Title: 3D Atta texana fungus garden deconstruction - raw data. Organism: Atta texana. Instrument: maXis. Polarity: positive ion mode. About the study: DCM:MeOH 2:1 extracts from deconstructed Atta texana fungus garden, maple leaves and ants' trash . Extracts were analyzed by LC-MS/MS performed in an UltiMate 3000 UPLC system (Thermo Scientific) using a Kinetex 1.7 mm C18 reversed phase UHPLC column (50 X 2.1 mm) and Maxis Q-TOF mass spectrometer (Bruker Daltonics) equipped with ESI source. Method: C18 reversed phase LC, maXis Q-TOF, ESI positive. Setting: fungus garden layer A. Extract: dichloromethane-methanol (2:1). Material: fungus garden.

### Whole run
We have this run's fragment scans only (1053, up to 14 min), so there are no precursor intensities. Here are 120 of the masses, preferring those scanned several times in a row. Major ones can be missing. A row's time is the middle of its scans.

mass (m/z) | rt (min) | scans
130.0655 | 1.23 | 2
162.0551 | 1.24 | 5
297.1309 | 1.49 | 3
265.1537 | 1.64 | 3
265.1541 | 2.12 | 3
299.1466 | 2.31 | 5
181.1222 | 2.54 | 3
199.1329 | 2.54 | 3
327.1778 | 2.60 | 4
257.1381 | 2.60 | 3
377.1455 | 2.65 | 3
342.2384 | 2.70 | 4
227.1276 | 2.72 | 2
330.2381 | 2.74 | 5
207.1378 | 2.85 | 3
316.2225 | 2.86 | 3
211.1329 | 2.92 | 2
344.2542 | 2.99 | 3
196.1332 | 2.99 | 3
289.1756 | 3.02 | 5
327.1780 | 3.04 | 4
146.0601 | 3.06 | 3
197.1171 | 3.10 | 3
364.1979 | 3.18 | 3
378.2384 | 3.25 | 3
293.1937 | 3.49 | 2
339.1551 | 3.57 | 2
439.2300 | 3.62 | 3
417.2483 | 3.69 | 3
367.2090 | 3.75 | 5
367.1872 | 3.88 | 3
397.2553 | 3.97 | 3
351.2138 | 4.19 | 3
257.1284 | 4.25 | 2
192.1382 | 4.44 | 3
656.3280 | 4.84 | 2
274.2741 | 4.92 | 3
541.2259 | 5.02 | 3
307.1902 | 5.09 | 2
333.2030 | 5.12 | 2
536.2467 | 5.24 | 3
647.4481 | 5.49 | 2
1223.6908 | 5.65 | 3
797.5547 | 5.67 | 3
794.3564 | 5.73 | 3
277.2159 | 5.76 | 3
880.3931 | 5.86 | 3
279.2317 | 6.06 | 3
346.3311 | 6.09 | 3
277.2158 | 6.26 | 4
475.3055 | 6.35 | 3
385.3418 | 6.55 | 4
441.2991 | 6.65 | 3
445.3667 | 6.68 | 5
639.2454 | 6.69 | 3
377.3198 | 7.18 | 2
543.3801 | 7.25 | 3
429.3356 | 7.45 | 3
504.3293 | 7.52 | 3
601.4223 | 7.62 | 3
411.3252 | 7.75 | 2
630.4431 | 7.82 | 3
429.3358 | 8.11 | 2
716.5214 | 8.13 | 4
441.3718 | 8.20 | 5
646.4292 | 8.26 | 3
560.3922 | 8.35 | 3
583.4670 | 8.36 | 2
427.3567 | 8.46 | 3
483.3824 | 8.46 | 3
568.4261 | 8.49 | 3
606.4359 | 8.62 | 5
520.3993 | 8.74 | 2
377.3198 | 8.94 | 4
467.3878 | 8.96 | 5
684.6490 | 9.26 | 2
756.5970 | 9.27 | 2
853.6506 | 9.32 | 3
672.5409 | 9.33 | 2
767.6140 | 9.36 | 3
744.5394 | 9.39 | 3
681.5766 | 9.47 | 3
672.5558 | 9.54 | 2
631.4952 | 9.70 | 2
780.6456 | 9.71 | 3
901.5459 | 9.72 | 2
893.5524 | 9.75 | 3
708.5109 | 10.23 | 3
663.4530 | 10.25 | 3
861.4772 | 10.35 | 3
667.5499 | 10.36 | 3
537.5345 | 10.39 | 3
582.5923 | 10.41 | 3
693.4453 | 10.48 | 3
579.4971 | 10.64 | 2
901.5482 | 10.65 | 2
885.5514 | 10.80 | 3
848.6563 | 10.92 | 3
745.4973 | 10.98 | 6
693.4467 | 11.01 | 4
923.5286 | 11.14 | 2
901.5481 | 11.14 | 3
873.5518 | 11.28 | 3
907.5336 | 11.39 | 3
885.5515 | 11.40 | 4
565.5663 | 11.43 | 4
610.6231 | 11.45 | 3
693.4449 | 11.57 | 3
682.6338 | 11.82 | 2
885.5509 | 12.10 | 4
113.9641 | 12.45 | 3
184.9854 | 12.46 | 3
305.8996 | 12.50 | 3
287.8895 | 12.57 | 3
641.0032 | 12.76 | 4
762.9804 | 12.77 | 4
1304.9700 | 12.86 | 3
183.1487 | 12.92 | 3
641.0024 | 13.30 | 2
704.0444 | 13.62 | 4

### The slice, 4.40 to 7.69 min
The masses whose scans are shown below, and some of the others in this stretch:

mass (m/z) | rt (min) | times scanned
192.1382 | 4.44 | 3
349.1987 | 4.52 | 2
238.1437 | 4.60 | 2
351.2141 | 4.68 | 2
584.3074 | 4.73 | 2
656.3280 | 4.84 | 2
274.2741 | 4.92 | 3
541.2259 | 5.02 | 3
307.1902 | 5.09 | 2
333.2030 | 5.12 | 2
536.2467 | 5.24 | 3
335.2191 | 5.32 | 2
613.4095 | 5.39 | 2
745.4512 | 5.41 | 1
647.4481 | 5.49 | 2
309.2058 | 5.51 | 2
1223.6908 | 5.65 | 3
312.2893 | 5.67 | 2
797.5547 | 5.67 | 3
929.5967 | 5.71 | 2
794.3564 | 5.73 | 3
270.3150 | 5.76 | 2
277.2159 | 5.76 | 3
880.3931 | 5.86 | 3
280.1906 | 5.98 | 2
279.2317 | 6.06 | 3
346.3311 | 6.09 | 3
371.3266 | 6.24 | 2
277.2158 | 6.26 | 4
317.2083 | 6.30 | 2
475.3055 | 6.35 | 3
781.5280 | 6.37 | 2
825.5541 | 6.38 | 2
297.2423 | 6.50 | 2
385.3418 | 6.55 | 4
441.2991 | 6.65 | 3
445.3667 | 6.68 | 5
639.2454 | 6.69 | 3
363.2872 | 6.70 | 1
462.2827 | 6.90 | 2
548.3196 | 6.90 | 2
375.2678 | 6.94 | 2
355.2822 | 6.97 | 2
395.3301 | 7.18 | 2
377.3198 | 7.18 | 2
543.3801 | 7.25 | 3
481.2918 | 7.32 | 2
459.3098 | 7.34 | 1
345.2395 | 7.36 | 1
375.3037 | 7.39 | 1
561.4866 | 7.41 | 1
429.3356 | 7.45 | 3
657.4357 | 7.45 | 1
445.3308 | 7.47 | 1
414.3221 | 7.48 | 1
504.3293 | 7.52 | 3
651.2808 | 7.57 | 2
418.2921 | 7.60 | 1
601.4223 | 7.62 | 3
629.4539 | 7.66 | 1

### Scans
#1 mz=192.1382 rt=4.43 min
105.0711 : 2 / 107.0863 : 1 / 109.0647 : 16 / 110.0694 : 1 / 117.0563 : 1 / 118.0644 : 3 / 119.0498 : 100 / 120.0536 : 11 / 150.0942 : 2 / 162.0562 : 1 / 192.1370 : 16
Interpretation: Ion formula C12H18NO+; adduct and structure open. Likely class: Benzene and substituted derivatives.

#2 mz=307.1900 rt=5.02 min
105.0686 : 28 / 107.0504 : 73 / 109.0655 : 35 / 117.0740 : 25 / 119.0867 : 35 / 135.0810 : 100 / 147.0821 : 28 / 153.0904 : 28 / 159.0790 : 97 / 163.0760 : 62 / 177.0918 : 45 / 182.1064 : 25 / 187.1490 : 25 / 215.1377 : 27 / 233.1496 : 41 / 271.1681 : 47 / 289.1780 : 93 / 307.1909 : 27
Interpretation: Mass differences fit 2 H2O to 271.1681. Ion formula C18H27O4+; adduct and structure open. A better scan would help confirm this.

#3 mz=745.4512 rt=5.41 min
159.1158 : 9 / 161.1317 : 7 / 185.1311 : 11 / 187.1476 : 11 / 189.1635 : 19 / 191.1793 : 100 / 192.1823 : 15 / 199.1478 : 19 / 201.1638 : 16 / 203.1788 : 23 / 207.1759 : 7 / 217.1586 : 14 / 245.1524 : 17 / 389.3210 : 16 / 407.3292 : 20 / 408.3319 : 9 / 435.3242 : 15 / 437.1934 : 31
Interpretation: C42H65O11+; most likely C42H64O11 as [M+H]+. No structure assigned.

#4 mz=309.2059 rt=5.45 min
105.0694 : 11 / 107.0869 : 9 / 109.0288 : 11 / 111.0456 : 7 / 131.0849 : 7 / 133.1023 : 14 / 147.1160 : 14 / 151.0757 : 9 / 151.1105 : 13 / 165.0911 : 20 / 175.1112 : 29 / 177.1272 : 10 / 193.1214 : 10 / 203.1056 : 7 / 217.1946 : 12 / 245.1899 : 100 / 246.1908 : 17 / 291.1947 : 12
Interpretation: Ion formula C18H29O4+; adduct and structure open.

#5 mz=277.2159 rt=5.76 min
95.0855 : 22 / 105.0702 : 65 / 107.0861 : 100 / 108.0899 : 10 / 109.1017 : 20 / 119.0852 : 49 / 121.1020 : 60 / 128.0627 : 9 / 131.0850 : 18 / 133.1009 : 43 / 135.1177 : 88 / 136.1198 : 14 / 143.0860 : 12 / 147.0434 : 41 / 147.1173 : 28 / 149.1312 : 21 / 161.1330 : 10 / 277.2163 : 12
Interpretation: Ion formula C18H29O2+; adduct and structure open.

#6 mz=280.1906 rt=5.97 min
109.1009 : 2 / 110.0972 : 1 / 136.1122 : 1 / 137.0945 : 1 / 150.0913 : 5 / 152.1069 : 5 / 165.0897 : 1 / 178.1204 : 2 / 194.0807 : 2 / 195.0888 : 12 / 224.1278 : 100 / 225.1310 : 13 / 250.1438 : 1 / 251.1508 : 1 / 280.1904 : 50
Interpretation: C16H26NO3+; most likely C16H25NO3 as [M+H]+. No structure assigned.

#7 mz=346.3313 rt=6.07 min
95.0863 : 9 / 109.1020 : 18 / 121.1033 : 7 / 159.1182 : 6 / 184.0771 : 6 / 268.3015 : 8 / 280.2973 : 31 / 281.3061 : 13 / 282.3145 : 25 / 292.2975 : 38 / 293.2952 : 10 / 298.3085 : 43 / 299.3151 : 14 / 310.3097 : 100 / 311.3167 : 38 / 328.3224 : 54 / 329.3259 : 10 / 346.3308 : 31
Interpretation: C20H44NO3+; most likely C20H43NO3 as [M+H]+. No structure assigned.

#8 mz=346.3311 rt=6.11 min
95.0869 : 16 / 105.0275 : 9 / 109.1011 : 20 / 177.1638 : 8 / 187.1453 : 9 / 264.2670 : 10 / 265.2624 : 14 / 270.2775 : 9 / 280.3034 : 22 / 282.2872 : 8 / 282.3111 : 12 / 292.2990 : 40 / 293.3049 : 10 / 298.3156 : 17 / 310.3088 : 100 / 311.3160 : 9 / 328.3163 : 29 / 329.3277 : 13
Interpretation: C20H44NO3+; most likely C20H43NO3 as [M+H]+. No structure assigned.

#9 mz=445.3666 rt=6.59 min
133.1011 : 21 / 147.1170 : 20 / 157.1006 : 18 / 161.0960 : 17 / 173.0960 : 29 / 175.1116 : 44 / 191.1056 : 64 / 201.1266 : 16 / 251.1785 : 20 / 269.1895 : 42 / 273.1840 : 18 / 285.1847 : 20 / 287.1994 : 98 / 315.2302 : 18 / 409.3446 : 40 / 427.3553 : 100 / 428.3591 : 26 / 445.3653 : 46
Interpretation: Ion formula C29H49O3+; adduct and structure open. Likely class: Steroids and steroid derivatives.

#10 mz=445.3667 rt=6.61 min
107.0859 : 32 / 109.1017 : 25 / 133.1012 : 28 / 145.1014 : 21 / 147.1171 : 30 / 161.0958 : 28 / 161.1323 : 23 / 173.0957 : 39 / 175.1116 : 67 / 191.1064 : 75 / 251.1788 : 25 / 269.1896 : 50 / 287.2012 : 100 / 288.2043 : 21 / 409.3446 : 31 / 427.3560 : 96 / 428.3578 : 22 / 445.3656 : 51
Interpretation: Ion formula C29H49O3+; adduct and structure open. Likely class: Steroids and steroid derivatives.

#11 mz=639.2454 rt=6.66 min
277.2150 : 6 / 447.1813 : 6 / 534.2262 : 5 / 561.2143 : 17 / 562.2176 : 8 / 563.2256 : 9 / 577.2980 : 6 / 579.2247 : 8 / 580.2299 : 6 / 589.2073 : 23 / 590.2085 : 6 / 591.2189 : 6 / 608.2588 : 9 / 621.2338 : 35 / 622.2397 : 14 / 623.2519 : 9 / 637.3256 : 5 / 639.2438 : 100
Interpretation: C35H35N4O8+; most likely C35H34N4O8 as [M+H]+. No structure assigned. Likely class: Tetrapyrroles and derivatives.

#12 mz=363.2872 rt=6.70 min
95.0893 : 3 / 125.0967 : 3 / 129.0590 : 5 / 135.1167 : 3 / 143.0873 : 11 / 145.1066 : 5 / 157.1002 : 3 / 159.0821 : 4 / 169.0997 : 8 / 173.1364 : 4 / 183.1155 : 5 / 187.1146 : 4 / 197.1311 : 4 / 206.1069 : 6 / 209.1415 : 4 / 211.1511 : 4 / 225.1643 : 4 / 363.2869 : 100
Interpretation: Fragments with one fitting formula: 157.1002 C12H13+, 135.1167 C10H15+, 125.0967 C8H13O+.

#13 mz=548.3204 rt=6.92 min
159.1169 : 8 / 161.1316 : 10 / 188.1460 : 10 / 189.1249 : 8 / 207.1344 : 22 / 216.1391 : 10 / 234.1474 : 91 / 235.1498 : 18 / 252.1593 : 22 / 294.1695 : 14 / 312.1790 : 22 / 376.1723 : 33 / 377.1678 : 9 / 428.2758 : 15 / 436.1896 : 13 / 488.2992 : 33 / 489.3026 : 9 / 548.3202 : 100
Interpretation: C28H47NNaO8+; most likely C28H47NO8 as [M+Na]+. No structure assigned. Likely class: Carboxylic acids and derivatives.

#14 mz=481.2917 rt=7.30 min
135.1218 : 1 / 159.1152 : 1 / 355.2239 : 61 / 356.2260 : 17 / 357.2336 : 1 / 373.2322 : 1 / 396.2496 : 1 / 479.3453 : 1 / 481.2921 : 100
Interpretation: C28H42NaO5+; most likely C28H42O5 as [M+Na]+. No structure assigned. Likely class: Prenol lipids.

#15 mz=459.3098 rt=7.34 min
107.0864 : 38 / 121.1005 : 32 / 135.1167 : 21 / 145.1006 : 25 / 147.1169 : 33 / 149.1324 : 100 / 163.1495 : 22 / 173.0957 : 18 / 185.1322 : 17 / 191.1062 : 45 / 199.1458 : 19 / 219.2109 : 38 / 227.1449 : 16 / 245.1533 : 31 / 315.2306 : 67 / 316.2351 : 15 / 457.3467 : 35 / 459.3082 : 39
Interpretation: Comes out with scan 14, and together they fit one molecule, C28H42O5, as [M+Na]+ there and [M+H]+ here. The ion is then C28H43O5+.
Chance of each structure for C28H42O5 [M+H]+: Chaxine B, CC(C)C(C)C=CC(C)C1CCC2C(=CC(=O)OC3(C)CCC(O)CC3=O)C(=O)CCC21C, p=0.19; something else, p=0.81

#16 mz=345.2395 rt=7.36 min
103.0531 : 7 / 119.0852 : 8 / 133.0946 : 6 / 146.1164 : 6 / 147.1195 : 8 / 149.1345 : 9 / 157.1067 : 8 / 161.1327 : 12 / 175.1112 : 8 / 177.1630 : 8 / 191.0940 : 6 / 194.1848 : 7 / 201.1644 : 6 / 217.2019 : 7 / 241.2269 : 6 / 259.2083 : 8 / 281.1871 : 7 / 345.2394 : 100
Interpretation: Ion formula C20H34NaO3+; adduct and structure open. Another ion of the same compound would help confirm this.

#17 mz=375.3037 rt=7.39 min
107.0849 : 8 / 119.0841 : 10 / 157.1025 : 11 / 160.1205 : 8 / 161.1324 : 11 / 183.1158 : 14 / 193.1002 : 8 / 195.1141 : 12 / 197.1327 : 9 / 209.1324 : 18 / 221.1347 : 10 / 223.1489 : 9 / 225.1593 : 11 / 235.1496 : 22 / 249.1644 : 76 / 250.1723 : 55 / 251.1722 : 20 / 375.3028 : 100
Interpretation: Best ion formula, uncertain: C28H39+.

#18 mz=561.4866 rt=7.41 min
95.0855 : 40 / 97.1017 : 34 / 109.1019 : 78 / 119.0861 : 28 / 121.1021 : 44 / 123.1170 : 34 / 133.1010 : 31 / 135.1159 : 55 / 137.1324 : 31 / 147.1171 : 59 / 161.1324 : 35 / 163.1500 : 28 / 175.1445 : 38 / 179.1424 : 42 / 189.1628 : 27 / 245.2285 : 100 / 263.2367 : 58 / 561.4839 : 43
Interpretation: Ion formula C36H65O4+; adduct and structure open. Likely class: Fatty Acyls.

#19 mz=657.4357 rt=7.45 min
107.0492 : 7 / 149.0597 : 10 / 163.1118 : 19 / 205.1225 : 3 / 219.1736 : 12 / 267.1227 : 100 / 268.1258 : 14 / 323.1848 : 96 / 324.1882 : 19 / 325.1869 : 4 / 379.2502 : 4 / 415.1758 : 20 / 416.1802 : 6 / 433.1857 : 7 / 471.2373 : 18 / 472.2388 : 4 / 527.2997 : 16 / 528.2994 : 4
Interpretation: Tentatively CC(C)(C)c1cc(CCC(=O)OCC(CO)(CO)COC(=O)CCc2cc(C(C)(C)C)c(O)c(C(C)(C)C)c2)cc(C(C)(C)C)c1O (C39H60O8, [M+H]+). Likely class: Benzene and substituted derivatives.
Chance of each structure for C39H60O8 [M+H]+: CC(C)(C)c1cc(CCC(=O)OCC(CO)(CO)COC(=O)CCc2cc(C(C)(C)C)c(O)c(C(C)(C)C)c2)cc(C(C)(C)C)c1O, p=0.65; CC(C)(C)c1cc(CCC(=O)OCC(C)(COC(=O)CCc2cc(C(C)(C)C)c(O)c(C(C)(C)C)c2)C(O)O)cc(C(C)(C)C)c1O, p=0.07; something else, p=0.28

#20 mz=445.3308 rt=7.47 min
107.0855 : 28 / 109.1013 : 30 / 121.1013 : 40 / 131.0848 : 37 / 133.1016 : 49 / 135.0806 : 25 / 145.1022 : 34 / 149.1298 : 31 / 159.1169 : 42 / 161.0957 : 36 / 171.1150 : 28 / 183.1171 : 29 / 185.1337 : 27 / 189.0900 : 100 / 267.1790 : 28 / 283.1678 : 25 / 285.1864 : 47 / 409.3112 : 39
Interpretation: Mass differences fit 2 H2O to 409.3112. C28H45O4+; most likely C28H44O4 as [M+H]+. No structure assigned. A better scan would help confirm this.

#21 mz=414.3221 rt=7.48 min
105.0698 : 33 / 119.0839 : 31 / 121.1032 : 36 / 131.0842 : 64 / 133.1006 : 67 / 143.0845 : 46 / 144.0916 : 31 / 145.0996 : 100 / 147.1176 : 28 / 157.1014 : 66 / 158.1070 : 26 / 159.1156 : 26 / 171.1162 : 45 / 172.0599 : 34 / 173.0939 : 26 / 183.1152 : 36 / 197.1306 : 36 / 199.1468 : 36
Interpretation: Best ion formula, uncertain: C23H44NO5+. A better scan would help confirm this.

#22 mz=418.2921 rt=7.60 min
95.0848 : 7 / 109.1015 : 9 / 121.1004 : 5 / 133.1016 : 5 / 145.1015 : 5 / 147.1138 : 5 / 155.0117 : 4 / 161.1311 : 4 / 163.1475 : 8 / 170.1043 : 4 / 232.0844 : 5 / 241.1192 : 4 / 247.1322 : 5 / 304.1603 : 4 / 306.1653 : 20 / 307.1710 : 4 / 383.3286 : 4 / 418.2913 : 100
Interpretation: Fragments with one fitting formula: 163.1475 C12H19+, 145.1015 C11H13+, 133.1016 C10H13+, 109.1015 C8H13+, 95.0848 C7H11+.

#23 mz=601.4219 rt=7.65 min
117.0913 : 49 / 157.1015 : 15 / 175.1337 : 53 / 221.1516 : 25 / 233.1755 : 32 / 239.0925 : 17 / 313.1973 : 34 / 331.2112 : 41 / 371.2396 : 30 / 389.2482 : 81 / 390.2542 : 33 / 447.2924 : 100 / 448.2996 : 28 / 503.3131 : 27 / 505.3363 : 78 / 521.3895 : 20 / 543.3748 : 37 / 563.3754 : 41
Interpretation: Best ion formula, uncertain: C40H57O4+. A better scan would help confirm this.

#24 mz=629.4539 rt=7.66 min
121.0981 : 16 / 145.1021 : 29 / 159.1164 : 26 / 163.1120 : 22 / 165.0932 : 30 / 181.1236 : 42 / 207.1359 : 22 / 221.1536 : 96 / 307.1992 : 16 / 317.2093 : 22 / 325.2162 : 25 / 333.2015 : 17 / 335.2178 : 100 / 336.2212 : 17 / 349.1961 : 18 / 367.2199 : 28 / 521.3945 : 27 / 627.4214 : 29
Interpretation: Ion formula C42H61O4+; adduct and structure open. A better scan would help confirm this.

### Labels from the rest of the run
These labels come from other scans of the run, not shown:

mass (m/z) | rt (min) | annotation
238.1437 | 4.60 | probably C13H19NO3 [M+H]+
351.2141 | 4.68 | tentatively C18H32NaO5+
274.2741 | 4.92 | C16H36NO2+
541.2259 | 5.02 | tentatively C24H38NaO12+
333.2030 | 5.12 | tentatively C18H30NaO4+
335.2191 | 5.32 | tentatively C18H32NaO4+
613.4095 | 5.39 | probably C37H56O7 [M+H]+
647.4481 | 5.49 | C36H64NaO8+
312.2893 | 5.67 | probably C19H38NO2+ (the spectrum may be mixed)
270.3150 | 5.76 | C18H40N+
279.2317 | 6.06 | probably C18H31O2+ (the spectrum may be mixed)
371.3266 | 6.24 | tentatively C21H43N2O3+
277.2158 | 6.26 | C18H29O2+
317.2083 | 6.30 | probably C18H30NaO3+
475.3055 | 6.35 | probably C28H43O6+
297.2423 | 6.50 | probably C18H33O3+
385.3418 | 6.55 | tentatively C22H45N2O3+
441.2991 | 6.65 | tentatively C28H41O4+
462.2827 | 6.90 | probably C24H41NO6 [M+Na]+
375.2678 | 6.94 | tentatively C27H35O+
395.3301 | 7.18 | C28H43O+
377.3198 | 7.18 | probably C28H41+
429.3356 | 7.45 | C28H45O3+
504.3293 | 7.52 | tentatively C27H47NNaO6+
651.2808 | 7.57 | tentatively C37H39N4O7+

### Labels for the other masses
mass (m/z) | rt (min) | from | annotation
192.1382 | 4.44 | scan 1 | C12H18NO+
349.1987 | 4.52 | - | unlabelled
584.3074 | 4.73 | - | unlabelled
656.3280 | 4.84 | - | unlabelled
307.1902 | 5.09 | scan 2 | probably C18H27O4+
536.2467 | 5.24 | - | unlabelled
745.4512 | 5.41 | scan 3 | probably C42H64O11 [M+H]+
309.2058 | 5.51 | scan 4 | C18H29O4+
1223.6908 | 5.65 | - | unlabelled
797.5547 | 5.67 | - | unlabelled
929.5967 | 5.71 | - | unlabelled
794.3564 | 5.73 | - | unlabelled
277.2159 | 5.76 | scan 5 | C18H29O2+
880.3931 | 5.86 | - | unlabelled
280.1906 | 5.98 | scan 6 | probably C16H25NO3 [M+H]+
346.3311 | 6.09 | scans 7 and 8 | probably C20H43NO3 [M+H]+
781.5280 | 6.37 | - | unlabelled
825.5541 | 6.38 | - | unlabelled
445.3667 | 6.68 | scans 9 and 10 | C29H49O3+
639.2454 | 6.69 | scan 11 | probably C35H34N4O8 [M+H]+
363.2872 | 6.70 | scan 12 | unlabelled
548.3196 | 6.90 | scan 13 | probably C28H47NO8 [M+Na]+
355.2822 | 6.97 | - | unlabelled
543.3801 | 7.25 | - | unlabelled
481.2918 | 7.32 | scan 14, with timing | probably [M+Na]+ of the molecule that gives 459.3098 (C28H42O5)
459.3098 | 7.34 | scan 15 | probably C28H42O5 [M+H]+
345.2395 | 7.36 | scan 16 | probably C20H34NaO3+
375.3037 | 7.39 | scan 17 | tentatively C28H39+
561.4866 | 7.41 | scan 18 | C36H65O4+
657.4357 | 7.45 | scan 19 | tentatively CC(C)(C)c1cc(CCC(=O)OCC(CO)(CO)COC(=O)CCc2cc(C(C)(C)C)c(O)c(C(C)(C)C)c2)cc(C(C)(C)C)c1O, C39H60O8 [M+H]+, usually a lab contaminant
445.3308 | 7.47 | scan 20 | probably C28H44O4 [M+H]+
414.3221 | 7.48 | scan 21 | tentatively C23H44NO5+
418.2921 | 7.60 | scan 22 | unlabelled
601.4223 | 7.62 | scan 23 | tentatively C40H57O4+
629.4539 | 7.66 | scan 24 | probably C42H61O4+

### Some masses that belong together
- At 7.34 min, 2 masses probably come from one molecule, C28H42O5: 459.3098 [M+H]+ and 481.2918 [M+Na]+.